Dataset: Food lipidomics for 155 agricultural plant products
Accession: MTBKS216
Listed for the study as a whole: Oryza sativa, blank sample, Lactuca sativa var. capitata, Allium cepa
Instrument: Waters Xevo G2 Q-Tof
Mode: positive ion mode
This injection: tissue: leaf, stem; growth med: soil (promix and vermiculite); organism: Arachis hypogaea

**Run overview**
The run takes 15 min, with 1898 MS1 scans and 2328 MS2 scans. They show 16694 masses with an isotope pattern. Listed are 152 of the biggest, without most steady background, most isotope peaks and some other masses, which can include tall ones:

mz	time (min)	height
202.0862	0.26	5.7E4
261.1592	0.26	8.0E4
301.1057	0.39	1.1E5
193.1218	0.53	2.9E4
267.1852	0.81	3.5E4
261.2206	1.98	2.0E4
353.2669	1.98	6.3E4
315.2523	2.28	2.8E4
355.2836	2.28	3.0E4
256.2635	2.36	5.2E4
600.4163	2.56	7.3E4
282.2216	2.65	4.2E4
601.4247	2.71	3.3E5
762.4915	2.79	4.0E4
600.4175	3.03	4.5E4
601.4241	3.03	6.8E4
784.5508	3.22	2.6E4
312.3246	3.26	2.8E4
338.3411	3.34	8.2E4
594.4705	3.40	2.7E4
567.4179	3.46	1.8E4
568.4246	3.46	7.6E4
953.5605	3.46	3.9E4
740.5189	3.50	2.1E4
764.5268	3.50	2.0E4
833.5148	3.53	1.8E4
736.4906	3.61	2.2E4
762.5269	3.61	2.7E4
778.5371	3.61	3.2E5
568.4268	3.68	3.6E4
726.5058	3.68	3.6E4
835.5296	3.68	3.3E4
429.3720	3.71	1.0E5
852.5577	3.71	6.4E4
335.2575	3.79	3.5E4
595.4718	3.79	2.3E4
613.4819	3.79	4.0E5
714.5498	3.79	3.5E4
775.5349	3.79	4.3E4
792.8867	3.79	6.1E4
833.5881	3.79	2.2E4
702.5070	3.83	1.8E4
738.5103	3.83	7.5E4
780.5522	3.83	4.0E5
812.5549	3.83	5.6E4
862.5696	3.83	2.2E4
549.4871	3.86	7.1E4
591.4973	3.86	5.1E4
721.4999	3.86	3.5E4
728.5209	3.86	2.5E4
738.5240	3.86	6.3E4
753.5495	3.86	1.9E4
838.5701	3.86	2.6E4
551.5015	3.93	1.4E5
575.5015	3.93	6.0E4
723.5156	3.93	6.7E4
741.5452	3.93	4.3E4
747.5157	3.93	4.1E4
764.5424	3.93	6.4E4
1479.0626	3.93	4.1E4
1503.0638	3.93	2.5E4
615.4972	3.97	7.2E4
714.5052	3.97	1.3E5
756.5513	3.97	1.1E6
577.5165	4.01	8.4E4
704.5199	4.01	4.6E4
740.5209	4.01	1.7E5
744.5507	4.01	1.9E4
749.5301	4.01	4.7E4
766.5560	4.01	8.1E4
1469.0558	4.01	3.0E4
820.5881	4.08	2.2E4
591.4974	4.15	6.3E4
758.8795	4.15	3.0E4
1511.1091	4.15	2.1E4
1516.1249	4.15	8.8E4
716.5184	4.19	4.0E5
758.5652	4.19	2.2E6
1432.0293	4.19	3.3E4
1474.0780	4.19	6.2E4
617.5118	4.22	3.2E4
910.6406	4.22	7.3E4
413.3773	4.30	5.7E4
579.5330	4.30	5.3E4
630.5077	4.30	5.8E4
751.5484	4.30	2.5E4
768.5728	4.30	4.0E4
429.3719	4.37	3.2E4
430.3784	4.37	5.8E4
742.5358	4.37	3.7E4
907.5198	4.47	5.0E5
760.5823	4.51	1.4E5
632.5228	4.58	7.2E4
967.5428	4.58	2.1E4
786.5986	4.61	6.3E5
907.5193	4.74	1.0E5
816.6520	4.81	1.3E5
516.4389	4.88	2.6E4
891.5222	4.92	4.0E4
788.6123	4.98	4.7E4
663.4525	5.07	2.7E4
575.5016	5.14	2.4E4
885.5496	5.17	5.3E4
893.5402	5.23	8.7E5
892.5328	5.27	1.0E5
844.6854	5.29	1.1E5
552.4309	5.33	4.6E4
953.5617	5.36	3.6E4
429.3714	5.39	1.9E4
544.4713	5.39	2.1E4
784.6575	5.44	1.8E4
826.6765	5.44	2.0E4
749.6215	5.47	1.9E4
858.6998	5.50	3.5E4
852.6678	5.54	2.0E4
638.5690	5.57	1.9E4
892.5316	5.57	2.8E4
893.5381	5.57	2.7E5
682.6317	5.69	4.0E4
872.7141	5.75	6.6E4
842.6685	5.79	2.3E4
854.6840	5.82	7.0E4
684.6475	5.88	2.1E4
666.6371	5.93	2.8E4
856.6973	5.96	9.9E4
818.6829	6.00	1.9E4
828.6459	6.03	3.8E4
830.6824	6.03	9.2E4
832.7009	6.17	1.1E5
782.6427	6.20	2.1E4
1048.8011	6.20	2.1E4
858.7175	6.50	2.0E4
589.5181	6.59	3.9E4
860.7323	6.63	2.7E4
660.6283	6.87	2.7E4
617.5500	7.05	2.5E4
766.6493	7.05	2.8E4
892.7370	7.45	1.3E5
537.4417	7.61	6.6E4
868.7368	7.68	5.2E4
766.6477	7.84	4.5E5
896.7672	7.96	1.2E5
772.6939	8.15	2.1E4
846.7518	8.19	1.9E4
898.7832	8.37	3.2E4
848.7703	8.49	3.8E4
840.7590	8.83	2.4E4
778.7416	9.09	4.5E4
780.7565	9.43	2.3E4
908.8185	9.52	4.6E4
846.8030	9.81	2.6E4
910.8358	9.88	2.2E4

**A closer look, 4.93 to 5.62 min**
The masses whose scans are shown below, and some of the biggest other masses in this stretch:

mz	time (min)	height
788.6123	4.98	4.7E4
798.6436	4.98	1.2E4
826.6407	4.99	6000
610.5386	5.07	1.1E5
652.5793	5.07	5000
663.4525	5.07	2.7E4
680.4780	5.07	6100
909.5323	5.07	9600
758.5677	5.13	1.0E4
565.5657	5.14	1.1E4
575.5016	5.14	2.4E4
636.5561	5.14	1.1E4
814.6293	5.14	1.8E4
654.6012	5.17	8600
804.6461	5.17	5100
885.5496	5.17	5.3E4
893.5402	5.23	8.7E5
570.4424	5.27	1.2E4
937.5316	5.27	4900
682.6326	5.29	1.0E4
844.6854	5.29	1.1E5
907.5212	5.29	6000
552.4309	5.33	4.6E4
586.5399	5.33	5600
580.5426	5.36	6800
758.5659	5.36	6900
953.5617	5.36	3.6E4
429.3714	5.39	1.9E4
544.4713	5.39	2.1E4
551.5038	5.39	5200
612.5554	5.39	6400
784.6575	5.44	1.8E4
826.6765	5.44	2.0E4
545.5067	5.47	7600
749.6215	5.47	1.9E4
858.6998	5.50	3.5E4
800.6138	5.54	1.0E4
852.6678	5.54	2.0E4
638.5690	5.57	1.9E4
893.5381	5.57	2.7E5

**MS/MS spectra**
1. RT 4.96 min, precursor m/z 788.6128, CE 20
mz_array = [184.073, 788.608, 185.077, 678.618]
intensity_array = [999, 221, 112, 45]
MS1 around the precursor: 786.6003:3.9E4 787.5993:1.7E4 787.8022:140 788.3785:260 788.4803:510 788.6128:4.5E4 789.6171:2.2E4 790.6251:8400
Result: Lipid: PC 36:1 (C44H86NO8P, [M+H]+). Only the total of carbons and double bonds is known.
Assigned peaks:
184.073 = C5H15NO4P+
788.608 = C44H87NO8P+ (precursor)

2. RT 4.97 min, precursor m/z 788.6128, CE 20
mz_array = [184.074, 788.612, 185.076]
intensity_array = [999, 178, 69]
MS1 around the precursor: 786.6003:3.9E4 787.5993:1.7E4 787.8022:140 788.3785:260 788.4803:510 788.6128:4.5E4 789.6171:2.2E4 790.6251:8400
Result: Fragments are those of a phosphatidylcholine. Mass fits PC 36:1, C44H86NO8P, as [M+H]+.

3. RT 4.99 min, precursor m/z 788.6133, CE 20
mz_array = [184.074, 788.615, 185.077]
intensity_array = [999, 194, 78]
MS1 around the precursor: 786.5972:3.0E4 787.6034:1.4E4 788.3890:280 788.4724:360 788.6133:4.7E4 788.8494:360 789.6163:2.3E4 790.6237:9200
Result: Fragments are those of a phosphatidylcholine. Mass fits PC 36:1, C44H86NO8P, as [M+H]+.
Assigned peaks:
184.074 = C5H15NO4P+
788.615 = C44H87NO8P+ (precursor)

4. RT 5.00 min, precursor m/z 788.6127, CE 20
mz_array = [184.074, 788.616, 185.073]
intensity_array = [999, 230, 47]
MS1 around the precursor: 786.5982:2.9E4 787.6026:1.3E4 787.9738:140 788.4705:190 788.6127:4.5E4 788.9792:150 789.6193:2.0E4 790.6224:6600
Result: Fragments are those of a phosphatidylcholine. Mass fits PC 36:1, C44H86NO8P, as [M+H]+.

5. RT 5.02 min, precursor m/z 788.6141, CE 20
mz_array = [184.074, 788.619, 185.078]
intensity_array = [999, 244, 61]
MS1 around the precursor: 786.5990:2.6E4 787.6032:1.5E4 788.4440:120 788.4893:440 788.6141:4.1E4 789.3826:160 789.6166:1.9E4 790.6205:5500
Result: [M+H]+ of PC 36:1, C44H86NO8P (rule-based lipid annotation).

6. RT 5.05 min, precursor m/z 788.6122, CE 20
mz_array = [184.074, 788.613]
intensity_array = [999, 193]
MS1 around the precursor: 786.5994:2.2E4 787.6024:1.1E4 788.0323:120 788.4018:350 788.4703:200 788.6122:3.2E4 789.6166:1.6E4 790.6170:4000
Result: Fragments are those of a phosphatidylcholine. Mass fits PC 36:1, C44H86NO8P, as [M+H]+.
Assigned peaks:
184.074 = C5H15NO4P+
788.613 = C44H87NO8P+ (precursor)

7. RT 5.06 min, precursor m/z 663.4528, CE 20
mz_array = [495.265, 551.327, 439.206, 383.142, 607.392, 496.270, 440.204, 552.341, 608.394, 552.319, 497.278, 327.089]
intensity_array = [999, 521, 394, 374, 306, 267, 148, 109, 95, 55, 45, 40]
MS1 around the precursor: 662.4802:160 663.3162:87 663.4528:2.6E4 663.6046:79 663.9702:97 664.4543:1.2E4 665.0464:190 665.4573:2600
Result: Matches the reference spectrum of Tris(2,4-di-tert-butylphenyl)phosphate. Formula C42H63O4P, ion [M+H]+, structure CC(C)(C)c1ccc(OP(=O)(Oc2ccc(C(C)(C)C)cc2C(C)(C)C)Oc2ccc(C(C)(C)C)cc2C(C)(C)C)c(C(C)(C)C)c1.
Assigned peaks:
383.142 = C22H24O4P+
439.206 = C26H32O4P+
495.265 = C30H40O4P+
497.278 = C30H42O4P+
551.327 = C34H48O4P+
607.392 = C38H56O4P+ (loss of C4H8)

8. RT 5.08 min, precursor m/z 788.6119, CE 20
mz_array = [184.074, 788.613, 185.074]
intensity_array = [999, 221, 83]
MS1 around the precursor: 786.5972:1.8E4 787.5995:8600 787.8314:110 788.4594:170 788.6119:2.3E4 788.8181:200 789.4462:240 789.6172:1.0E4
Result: Lipid: PC 36:1 (C44H86NO8P, [M+H]+).
Assigned peaks:
184.074 = C5H15NO4P+
788.613 = C44H87NO8P+ (precursor)

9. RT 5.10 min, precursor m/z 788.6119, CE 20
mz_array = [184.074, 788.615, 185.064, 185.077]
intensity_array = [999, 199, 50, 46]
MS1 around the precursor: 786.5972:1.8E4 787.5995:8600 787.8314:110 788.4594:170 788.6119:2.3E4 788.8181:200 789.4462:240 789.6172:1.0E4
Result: phosphatidylcholine; PC 36:1; C44H86NO8P; [M+H]+.

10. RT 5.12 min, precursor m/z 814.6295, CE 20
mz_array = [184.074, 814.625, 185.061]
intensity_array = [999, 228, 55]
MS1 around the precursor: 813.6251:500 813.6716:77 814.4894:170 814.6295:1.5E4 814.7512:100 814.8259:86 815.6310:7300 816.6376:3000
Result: Ion C46H89NO8P+, likely [M+H]+ of C46H88NO8P; structure open. Class: Glycerophospholipids.
Assigned peaks:
185.061 = C12H9O2+
814.625 = C46H89NO8P+ (precursor)

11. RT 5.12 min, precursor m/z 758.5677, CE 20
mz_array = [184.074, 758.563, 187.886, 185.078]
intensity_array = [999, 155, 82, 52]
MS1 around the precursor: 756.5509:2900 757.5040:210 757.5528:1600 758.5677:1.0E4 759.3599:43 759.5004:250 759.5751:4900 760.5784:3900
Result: [M+H]+ of PC 34:2, C42H80NO8P (rule-based lipid annotation).

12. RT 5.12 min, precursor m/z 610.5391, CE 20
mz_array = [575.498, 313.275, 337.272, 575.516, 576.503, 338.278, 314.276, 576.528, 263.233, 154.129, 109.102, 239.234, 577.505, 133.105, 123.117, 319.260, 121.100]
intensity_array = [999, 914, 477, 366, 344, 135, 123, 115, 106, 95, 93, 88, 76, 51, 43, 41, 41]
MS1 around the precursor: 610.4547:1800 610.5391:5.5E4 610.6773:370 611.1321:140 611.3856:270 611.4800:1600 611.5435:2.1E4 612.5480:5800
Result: The ion is C37H72NO5+.
Assigned peaks:
109.102 = C8H13+
123.117 = C9H15+
313.275 = C19H37O3+
319.260 = C21H35O2+
337.272 = C21H37O3+
575.498 = C37H67O4+ (loss of H2O + NH3)

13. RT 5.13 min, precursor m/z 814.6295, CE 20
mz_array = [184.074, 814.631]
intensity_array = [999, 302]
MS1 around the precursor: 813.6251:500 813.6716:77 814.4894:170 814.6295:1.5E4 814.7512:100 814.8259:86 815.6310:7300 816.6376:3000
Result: Level 3: PC 38:2 | C46H88NO8P | [M+H]+. Sum composition; the individual chains are not resolved.

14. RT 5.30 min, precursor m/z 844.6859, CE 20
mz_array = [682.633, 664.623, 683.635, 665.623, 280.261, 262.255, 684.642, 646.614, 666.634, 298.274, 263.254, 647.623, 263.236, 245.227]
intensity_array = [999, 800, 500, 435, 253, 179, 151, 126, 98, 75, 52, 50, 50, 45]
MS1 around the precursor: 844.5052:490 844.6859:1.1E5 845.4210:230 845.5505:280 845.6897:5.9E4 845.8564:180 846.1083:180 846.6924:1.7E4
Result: Ion C48H94NO10+, likely [M+H]+ of C48H93NO10; structure open. Class: Sphingolipids.
Assigned peaks:
245.227 = C18H29+
262.255 = C18H32N+
263.236 = C18H31O+
280.261 = C18H34NO+
298.274 = C18H36NO2+
646.614 = C42H80NO3+
664.623 = C42H82NO4+
665.623 = C46H81O2+
666.634 = C42H84NO4+
682.633 = C42H84NO5+
683.635 = C46H83O3+

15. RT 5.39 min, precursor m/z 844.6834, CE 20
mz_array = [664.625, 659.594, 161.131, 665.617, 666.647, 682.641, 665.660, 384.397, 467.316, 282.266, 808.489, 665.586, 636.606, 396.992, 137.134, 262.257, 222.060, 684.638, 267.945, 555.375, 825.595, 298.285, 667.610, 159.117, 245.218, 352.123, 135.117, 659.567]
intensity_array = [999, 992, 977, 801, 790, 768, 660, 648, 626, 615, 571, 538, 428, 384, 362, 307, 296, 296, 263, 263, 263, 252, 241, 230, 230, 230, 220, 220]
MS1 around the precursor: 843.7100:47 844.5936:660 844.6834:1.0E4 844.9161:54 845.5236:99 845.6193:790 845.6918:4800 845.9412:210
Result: A weak lead: HexCer 42:1;O4, C48H93NO10, [M+H]+.
Assigned peaks:
135.117 = C10H15+
137.134 = C10H17+
159.117 = C12H15+
161.131 = C12H17+
222.060 = C7H12NO7+
352.123 = C13H22NO10+
664.625 = C42H82NO4+
665.586 = C45H77O3+
665.617 = C46H81O2+
665.660 = C47H85O+
666.647 = C42H84NO4+
682.641 = C42H84NO5+

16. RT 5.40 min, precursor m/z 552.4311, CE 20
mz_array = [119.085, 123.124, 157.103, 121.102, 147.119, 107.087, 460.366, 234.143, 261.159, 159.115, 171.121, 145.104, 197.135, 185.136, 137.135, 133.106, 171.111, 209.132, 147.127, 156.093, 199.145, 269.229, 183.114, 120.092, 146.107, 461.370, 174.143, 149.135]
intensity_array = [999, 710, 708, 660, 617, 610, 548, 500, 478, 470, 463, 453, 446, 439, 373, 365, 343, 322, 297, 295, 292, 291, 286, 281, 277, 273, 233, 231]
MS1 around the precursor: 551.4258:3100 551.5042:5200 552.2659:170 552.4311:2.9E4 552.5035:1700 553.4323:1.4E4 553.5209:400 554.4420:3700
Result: Small ions: 107.087 C8H11+. No formula scored well. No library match.

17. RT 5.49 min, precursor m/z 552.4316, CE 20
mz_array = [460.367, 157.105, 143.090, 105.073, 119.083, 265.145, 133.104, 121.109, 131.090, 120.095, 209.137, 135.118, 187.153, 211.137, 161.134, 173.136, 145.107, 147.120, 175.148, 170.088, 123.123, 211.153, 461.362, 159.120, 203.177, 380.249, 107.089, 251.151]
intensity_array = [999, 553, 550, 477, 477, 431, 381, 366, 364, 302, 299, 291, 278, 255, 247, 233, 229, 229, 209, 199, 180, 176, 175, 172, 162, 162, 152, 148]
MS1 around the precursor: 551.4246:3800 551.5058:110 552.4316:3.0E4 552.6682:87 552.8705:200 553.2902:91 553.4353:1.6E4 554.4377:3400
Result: Small ions: 135.118 C10H15+. No formula scored well. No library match.

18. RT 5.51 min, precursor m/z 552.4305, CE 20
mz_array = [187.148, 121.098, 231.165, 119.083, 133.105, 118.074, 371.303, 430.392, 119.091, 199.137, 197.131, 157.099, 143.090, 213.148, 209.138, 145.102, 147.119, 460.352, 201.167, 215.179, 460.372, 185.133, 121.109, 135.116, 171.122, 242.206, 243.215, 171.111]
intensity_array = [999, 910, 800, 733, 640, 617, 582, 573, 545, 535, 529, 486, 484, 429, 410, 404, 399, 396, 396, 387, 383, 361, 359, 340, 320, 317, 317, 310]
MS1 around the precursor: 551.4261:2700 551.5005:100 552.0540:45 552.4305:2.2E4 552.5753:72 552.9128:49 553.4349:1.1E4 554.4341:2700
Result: Small ions: 145.102 C11H13+. No formula scored well. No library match.

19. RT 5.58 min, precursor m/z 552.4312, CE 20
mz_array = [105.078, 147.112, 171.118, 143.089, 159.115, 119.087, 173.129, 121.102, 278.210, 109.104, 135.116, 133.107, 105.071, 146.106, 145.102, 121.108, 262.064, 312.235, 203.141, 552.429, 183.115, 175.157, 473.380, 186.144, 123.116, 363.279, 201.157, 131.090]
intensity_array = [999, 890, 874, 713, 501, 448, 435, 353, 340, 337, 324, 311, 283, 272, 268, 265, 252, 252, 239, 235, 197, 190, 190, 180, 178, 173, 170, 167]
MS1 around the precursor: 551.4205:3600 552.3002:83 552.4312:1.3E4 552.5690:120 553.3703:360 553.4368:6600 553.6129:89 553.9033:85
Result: Small ions: 147.112 C6H15N2O2+, 145.102 C11H13+. No formula scored well. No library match.

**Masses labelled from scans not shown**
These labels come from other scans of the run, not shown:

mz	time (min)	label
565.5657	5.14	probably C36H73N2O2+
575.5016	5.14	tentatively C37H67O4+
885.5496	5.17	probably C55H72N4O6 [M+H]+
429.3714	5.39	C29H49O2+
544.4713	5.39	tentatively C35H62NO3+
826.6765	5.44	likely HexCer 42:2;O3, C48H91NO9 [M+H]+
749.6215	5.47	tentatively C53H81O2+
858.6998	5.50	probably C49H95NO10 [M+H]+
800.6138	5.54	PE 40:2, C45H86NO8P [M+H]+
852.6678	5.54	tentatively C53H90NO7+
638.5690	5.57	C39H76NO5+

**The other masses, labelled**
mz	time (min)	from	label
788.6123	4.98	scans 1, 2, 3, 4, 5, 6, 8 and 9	PC 36:1, C44H86NO8P [M+H]+
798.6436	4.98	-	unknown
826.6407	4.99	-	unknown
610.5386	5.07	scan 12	C37H72NO5+
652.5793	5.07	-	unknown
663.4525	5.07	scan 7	putatively Tris(2,4-di-tert-butylphenyl)phosphate, C42H63O4P [M+H]+, usually a lab contaminant
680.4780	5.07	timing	probably [M+NH4]+ of the molecule that gives 663.4525 (putatively Tris(2,4-di-tert-butylphenyl)phosphate), usually a lab contaminant
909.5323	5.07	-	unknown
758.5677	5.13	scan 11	PC 34:2, C42H80NO8P [M+H]+
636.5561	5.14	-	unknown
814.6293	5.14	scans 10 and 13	PC 38:2, C46H88NO8P [M+H]+
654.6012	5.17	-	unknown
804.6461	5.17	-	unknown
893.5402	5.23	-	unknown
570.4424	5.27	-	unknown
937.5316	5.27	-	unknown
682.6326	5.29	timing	probably an in-source fragment of the molecule that gives 844.6854 (tentatively HexCer 42:1;O4)
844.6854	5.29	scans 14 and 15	tentatively HexCer 42:1;O4, C48H93NO10 [M+H]+
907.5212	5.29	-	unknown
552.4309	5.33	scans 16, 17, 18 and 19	unknown
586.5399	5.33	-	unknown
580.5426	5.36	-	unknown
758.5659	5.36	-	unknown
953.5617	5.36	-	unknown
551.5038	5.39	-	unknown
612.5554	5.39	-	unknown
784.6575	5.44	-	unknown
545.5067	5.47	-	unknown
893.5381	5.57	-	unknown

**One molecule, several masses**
- At 5.07 min, 2 masses probably come from one molecule, putatively Tris(2,4-di-tert-butylphenyl)phosphate (C42H63O4P), usually a lab contaminant: 663.4525 [M+H]+ and 680.4780 [M+NH4]+.
- At 5.29 min, 2 masses probably come from one molecule, tentatively HexCer 42:1;O4 (C48H93NO10): 844.6854 [M+H]+ and 682.6326 fragment.